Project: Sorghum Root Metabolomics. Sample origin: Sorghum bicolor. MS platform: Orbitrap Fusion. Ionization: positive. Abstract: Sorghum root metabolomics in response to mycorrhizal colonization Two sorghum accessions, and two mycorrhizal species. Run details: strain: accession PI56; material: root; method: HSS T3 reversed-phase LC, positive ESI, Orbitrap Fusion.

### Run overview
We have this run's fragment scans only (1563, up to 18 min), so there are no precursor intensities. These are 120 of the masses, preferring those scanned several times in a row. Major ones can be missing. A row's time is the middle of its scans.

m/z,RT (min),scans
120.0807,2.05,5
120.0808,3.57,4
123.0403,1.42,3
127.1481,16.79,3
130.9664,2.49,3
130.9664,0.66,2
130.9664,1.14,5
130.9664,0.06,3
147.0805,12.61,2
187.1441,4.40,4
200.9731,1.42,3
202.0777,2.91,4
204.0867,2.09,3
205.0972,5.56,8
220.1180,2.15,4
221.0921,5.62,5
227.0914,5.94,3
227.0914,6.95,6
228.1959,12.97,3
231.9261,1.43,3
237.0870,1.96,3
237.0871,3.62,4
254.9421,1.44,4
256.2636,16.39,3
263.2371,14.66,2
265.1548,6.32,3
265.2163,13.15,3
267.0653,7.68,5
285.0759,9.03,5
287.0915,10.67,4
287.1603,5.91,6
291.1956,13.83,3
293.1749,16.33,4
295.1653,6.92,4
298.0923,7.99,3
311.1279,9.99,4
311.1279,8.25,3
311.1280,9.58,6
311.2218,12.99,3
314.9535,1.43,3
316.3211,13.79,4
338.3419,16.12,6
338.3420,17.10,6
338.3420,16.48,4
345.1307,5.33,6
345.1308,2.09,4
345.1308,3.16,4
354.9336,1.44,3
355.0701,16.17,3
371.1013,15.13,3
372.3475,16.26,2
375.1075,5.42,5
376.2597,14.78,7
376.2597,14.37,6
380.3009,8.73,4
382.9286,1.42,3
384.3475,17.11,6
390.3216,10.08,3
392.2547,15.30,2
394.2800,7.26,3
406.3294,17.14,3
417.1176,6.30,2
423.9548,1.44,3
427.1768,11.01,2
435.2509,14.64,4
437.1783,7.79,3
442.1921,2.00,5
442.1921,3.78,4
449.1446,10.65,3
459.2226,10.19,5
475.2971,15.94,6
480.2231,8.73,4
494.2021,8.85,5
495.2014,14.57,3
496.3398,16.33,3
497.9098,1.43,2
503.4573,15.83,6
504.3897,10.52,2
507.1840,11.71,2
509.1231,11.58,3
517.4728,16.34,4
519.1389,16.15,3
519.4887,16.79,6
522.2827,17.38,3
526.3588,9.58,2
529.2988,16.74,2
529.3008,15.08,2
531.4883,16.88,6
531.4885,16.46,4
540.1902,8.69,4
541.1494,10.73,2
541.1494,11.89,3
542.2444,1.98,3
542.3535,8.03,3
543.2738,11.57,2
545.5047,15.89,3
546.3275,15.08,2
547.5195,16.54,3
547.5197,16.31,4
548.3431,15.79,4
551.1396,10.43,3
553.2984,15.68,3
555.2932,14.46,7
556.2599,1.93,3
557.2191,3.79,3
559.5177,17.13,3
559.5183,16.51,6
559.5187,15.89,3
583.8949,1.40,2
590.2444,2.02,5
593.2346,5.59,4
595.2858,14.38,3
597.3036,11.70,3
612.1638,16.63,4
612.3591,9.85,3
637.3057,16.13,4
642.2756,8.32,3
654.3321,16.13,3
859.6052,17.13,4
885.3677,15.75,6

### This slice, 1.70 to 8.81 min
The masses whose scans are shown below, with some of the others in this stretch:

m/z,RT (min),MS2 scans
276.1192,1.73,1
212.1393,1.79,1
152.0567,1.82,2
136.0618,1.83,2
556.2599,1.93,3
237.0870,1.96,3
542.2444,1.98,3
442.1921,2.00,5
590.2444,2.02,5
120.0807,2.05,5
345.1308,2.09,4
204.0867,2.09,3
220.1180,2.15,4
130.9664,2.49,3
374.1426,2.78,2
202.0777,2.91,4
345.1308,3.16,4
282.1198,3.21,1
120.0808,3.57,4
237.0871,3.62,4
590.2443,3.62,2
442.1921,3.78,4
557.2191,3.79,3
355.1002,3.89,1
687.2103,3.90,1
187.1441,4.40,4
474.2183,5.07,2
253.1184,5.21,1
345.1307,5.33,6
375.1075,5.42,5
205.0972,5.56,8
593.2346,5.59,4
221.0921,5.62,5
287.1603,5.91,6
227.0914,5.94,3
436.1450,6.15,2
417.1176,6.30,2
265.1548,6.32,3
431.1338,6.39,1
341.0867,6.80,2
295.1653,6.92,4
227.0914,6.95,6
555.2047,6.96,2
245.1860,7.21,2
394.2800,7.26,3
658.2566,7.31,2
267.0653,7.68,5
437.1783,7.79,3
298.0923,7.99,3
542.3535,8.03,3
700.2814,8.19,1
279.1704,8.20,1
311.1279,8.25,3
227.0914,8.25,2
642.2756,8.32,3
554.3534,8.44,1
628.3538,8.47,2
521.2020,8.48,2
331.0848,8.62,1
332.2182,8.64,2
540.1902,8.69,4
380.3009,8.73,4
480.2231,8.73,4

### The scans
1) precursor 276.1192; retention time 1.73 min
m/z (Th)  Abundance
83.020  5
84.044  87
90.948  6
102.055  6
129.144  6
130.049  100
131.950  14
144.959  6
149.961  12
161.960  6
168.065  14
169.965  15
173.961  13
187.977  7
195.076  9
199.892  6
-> Fragments with one fitting formula: 168.065 C8H10NO3+, 130.049 C5H8NO3+, 102.055 C4H8NO2+, 84.044 C4H6NO+. No confident formula. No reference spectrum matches.

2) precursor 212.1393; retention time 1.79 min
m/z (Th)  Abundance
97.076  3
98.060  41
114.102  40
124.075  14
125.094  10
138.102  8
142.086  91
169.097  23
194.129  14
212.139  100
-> The ion is C10H18N3O2+. (p = 0.99).
Peak assignments:
  212.139 C10H18N3O2+ precursor
  194.129 C10H16N3O+ loss of H2O
  169.097 C8H13N2O2+ loss of C2H5N
  142.086 C7H12NO2+ loss of C3H6N2
  138.102 C7H12N3+ loss of C3H6O2
  124.075 C7H10NO+ loss of C3H8N2O
  114.102 C5H12N3+ loss of C5H6O2
  98.060 C5H8NO+

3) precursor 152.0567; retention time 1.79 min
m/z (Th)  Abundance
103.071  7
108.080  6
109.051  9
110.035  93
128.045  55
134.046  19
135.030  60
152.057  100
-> Neutral formula C5H5N5O ([M+H]+); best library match guanine, SMILES Nc1nc(=O)c2[nH]cnc2[nH]1. Isomers are not excluded. Belongs to Organoheterocyclic compounds / Imidazopyrimidines.
Peak assignments:
  152.057 C5H6N5O+ precursor
  135.030 C5H3N4O+ loss of NH3
  134.046 C5H4N5+ loss of H2O
  110.035 C4H4N3O+ loss of CH2N2
  109.051 C4H5N4+ loss of HNCO

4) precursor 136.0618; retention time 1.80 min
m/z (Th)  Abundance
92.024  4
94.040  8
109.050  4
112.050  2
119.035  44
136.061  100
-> The ion is C5H6N5+. (p = 1.00).
Peak assignments:
  136.061 C5H6N5+ precursor
  119.035 C5H3N4+ loss of NH3
  109.050 C4H5N4+ loss of HCN
  94.040 C4H4N3+ loss of CH2N2
  92.024 C4H2N3+ loss of CH4N2

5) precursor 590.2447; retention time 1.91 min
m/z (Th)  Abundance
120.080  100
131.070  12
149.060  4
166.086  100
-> The ion is C26H40NO14+. (p = 0.99). Likely class: Carboxylic acids and derivatives.
Peak assignments:
  166.086 C9H12NO2+
  149.060 C9H9O2+
  131.070 C6H11O3+
  120.080 C8H10N+

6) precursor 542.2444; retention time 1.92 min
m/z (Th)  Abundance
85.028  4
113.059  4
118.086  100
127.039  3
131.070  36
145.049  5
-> Best ion formula, uncertain: C22H40NO14+. (p = 0.53).
Peak assignments:
  145.049 C6H9O4+
  131.070 C6H11O3+
  118.086 C5H12NO2+
  113.059 C6H9O2+
  85.028 C4H5O2+

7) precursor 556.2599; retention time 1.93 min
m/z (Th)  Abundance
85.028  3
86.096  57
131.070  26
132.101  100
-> Best ion formula, uncertain: C23H42NO14+. (p = 0.81).
Peak assignments:
  132.101 C6H14NO2+
  131.070 C6H11O3+
  86.096 C5H12N+

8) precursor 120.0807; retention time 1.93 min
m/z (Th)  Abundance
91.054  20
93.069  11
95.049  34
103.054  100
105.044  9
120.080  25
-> The ion is C8H10N+. (p = 1.00).
Peak assignments:
  120.080 C8H10N+ precursor
  103.054 C8H7+ loss of NH3
  93.069 C7H9+ loss of HCN
  91.054 C7H7+ loss of CH3N

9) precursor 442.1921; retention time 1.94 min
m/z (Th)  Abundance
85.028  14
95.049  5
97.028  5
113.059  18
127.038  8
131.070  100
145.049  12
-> Ion C17H32NO12+, likely [M+NH4]+ of C17H28O12; structure open. (p = 0.99).
Peak assignments:
  145.049 C6H9O4+
  131.070 C6H11O3+
  127.038 C6H7O3+
  113.059 C6H9O2+
  97.028 C5H5O2+
  95.049 C6H7O+
  85.028 C4H5O2+

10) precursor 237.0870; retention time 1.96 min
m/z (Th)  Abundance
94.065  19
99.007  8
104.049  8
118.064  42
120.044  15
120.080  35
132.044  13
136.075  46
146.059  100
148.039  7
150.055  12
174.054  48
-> Tentative: Formylkynurenine (C11H12N2O4, [M+H]+), NC(CC(=O)c1ccccc1NC=O)C(=O)O, or a close isomer. (Organic oxygen compounds / Organooxygen compounds).
Peak assignments:
  174.054 C10H8NO2+ loss of CH5NO2
  150.055 C8H8NO2+ loss of C3H5NO2
  148.039 C8H6NO2+ loss of C3H7NO2
  146.059 C9H8NO+ loss of C2H5NO3
  136.075 C8H10NO+
  132.044 C8H6NO+
  120.044 C7H6NO+
  118.064 C8H8N+
  104.049 C7H6N+
  99.007 C4H3O3+
  94.065 C6H8N+

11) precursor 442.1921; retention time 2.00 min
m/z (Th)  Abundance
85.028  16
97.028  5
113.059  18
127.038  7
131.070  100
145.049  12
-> Ion C17H32NO12+, likely [M+NH4]+ of C17H28O12; structure open. (p = 0.99).
Peak assignments:
  145.049 C6H9O4+
  131.070 C6H11O3+
  127.038 C6H7O3+
  113.059 C6H9O2+
  97.028 C5H5O2+
  85.028 C4H5O2+

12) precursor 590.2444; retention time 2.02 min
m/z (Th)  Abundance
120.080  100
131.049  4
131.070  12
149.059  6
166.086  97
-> The ion is C26H40NO14+. (p = 0.99).
Peak assignments:
  166.086 C9H12NO2+
  149.059 C9H9O2+
  131.070 C6H11O3+
  120.080 C8H10N+

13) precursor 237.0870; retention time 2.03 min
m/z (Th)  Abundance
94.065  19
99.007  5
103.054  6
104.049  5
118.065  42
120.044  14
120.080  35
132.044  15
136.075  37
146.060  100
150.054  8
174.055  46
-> Level 3: C11H12N2O4 | [M+H]+ | Formylkynurenine or isomer | NC(CC(=O)c1ccccc1NC=O)C(=O)O.
Peak assignments:
  174.055 C10H8NO2+ loss of CH5NO2
  150.054 C8H8NO2+ loss of C3H5NO2
  146.060 C9H8NO+ loss of C2H5NO3
  136.075 C8H10NO+
  132.044 C8H6NO+
  120.044 C7H6NO+
  118.065 C8H8N+
  104.049 C7H6N+
  99.007 C4H3O3+
  94.065 C6H8N+

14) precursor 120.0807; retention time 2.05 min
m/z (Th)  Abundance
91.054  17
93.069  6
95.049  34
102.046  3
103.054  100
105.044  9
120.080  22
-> The ion is C8H10N+. (p = 1.00).
Peak assignments:
  120.080 C8H10N+ precursor
  103.054 C8H7+ loss of NH3
  93.069 C7H9+ loss of HCN
  91.054 C7H7+ loss of CH3N

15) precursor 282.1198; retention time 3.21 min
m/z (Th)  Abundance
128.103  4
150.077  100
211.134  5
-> The ion is C11H16N5O4+. (p = 0.98).
Peak assignments:
  150.077 C6H8N5+

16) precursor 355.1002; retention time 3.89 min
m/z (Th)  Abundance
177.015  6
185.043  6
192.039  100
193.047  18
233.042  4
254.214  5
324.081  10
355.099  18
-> [M+Na]+ of C14H20O9; a weak lead is Leonuriside A, COc1cc(O)cc(OC)c1OC1OC(CO)C(O)C(O)C1O or something close to it. (p = 0.52).
Chance of each structure for C14H20O9 [M+Na]+:
  Leonuriside A, COc1cc(O)cc(OC)c1OC1OC(CO)C(O)C(O)C1O, p=0.32
  Koaburaside, COc1cc(OC2OC(CO)C(O)C(O)C2O)cc(OC)c1O, p=0.16
  other, p=0.52
Peak assignments:
  355.099 C14H20NaO9+ precursor
  233.042 C10H10NaO5+
  193.047 C8H10NaO4+
  192.039 C8H9NaO4+•
  177.015 C7H6NaO4+

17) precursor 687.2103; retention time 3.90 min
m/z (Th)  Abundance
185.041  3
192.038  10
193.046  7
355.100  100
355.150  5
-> Elutes with scan 16, and together they fit one molecule, C14H20O9, as [M+Na]+ there and [2M+Na]+ here. That would make the ion C28H40NaO18+.
Peak assignments:
  355.150 C19H24NaO5+
  355.100 C16H19O9+
  193.046 C8H10NaO4+
  192.038 C8H9NaO4+•

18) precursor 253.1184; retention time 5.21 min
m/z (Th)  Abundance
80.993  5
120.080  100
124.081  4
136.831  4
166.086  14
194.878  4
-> Ion C12H17N2O4+, likely [M+H]+ of C12H16N2O4; structure open. (p = 0.95). Likely class: Carboxylic acids and derivatives.
Chance of each structure for C12H16N2O4 [M+H]+:
  Ser-phe, NC(CO)C(=O)NC(Cc1ccccc1)C(=O)O, p=0.26
  H-Phe-Ser-OH, NC(Cc1ccccc1)C(=O)NC(CO)C(=O)O, p=0.05
  other, p=0.69
Peak assignments:
  166.086 C9H12NO2+ loss of C3H5NO2
  120.080 C8H10N+

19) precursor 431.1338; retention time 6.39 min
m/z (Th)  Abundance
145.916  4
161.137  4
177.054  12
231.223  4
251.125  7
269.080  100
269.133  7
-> Ion C22H23O9+, likely [M+H]+ of C22H22O9; structure open. (p = 0.95).
Peak assignments:
  269.080 C16H13O4+
  177.054 C10H9O3+

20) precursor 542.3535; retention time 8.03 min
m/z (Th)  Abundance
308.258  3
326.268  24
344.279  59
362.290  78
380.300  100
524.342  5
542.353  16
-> Ion C25H52NO11+, likely [M+H]+ of C25H51NO11; structure open. (p = 0.93).
Peak assignments:
  542.353 C25H52NO11+ precursor
  380.300 C19H42NO6+
  362.290 C19H40NO5+
  344.279 C19H38NO4+

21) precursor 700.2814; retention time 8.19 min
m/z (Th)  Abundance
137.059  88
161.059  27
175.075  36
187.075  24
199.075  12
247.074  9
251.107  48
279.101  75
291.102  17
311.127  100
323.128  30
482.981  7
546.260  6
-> The ion is C32H46NO16+. (p = 1.00). Likely class: 2-arylbenzofuran flavonoids.
Peak assignments:
  323.128 C23H17NO+•
  311.127 C19H19O4+
  279.101 C18H15O3+
  251.107 C17H15O2+
  247.074 C17H11O2+
  199.075 C13H11O2+
  187.075 C12H11O2+
  175.075 C11H11O2+
  161.059 C10H9O2+
  137.059 C8H9O2+

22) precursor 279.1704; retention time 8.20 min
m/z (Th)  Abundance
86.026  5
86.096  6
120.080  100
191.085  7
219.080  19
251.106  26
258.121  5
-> Ion C15H23N2O3+, likely [M+H]+ of C15H22N2O3; structure open. (p = 0.84). Likely class: Carboxylic acids and derivatives.
Peak assignments:
  120.080 C8H10N+
  86.096 C5H12N+

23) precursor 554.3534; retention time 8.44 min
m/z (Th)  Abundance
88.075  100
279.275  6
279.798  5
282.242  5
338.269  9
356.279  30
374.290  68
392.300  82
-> The ion is C26H52NO11+. (p = 0.98).
Peak assignments:
  392.300 C20H42NO6+
  374.290 C20H40NO5+
  356.279 C20H38NO4+
  282.242 C17H32NO2+
  88.075 C4H10NO+

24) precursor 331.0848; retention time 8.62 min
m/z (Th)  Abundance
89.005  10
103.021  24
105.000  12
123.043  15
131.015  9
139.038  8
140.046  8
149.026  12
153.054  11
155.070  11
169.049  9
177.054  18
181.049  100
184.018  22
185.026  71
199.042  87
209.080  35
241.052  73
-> Ion C14H19O7S+, likely [M+H]+ of C14H18O7S; structure open. (p = 0.97). Likely class: Organooxygen compounds.
Chance of each structure for C14H18O7S [M+H]+:
  COc1cc(C(=O)CCSCC(O)C(=O)O)cc(OC)c1O (in silico), p=0.15
  other, p=0.85
Peak assignments:
  241.052 C11H13O4S+ loss of C3H6O3
  209.080 C11H13O4+
  199.042 C9H11O3S+
  185.026 C8H9O3S+
  184.018 C8H8O3S+•
  181.049 C9H9O4+
  177.054 C10H9O3+
  169.049 C8H9O4+
  155.070 C8H11O3+
  153.054 C8H9O3+
  149.026 C5H9O3S+
  139.038 C7H7O3+
  131.015 C5H7O2S+
  123.043 C7H7O2+
  105.000 C3H5O2S+
  103.021 C4H7OS+
  89.005 C3H5OS+

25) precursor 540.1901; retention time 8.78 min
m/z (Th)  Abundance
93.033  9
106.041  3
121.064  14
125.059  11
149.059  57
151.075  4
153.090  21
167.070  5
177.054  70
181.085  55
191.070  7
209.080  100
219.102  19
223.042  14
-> Fragments with one fitting formula: 153.090 C9H13O2+, 125.059 C7H9O2+, 121.064 C8H9O+, 93.033 C6H5O+. Formula candidates: C19H35NNaO15+ 0.37. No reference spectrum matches.

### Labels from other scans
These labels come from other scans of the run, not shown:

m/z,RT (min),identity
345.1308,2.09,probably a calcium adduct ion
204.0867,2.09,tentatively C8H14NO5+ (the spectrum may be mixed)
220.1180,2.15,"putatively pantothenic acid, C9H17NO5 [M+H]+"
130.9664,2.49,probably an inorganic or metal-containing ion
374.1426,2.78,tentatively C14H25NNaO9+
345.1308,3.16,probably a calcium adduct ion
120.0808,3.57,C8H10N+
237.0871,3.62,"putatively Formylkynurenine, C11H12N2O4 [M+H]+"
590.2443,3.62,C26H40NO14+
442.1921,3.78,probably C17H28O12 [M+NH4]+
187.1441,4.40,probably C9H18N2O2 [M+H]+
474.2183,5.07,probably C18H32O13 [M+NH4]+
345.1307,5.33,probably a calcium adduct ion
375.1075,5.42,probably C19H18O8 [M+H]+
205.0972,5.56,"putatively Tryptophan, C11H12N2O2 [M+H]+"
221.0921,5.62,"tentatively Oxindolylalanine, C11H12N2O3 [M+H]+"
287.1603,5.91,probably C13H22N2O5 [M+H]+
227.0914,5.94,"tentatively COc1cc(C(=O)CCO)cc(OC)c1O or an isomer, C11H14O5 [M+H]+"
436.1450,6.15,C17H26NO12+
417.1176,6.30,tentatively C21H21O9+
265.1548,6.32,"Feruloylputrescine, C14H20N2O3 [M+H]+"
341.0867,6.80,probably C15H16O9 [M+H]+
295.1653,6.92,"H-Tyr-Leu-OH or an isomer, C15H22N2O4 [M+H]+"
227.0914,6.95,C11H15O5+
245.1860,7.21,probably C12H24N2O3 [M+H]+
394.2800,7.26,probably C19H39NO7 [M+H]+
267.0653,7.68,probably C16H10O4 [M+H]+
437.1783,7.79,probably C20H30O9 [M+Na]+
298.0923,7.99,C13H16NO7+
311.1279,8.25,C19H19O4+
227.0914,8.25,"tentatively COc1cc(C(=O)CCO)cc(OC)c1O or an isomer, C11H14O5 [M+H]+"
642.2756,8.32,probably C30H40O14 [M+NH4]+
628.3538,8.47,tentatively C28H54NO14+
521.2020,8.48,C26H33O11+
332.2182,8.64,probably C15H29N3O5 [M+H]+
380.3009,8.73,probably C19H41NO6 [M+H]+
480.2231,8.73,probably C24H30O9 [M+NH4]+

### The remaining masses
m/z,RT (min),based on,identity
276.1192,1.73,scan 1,unknown
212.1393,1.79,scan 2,C10H18N3O2+
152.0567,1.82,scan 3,"putatively guanine, C5H5N5O [M+H]+"
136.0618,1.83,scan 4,C5H6N5+
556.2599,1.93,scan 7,tentatively C23H42NO14+
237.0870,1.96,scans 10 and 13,"tentatively Formylkynurenine or an isomer, C11H12N2O4 [M+H]+"
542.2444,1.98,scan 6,tentatively C22H40NO14+
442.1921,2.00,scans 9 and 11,probably C17H28O12 [M+NH4]+
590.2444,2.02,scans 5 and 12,C26H40NO14+
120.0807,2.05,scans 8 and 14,C8H10N+
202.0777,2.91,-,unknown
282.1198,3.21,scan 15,C11H16N5O4+
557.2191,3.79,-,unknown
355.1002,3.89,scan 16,"tentatively Leonuriside A or an isomer, C14H20O9 [M+Na]+"
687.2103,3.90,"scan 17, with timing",probably [2M+Na]+ of the molecule that gives 355.1002 (tentatively Leonuriside A or an isomer)
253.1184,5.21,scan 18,probably C12H16N2O4 [M+H]+
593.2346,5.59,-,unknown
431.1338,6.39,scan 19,probably C22H22O9 [M+H]+
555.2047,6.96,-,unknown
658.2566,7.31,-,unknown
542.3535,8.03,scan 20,probably C25H51NO11 [M+H]+
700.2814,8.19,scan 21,C32H46NO16+
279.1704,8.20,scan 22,probably C15H22N2O3 [M+H]+
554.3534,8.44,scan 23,C26H52NO11+
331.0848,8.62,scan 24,probably C14H18O7S [M+H]+
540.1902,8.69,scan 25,unknown

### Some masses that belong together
- At 3.89 min, 2 masses probably come from one molecule, tentatively Leonuriside A or an isomer (C14H20O9): 355.1002 [M+Na]+ and 687.2103 [2M+Na]+.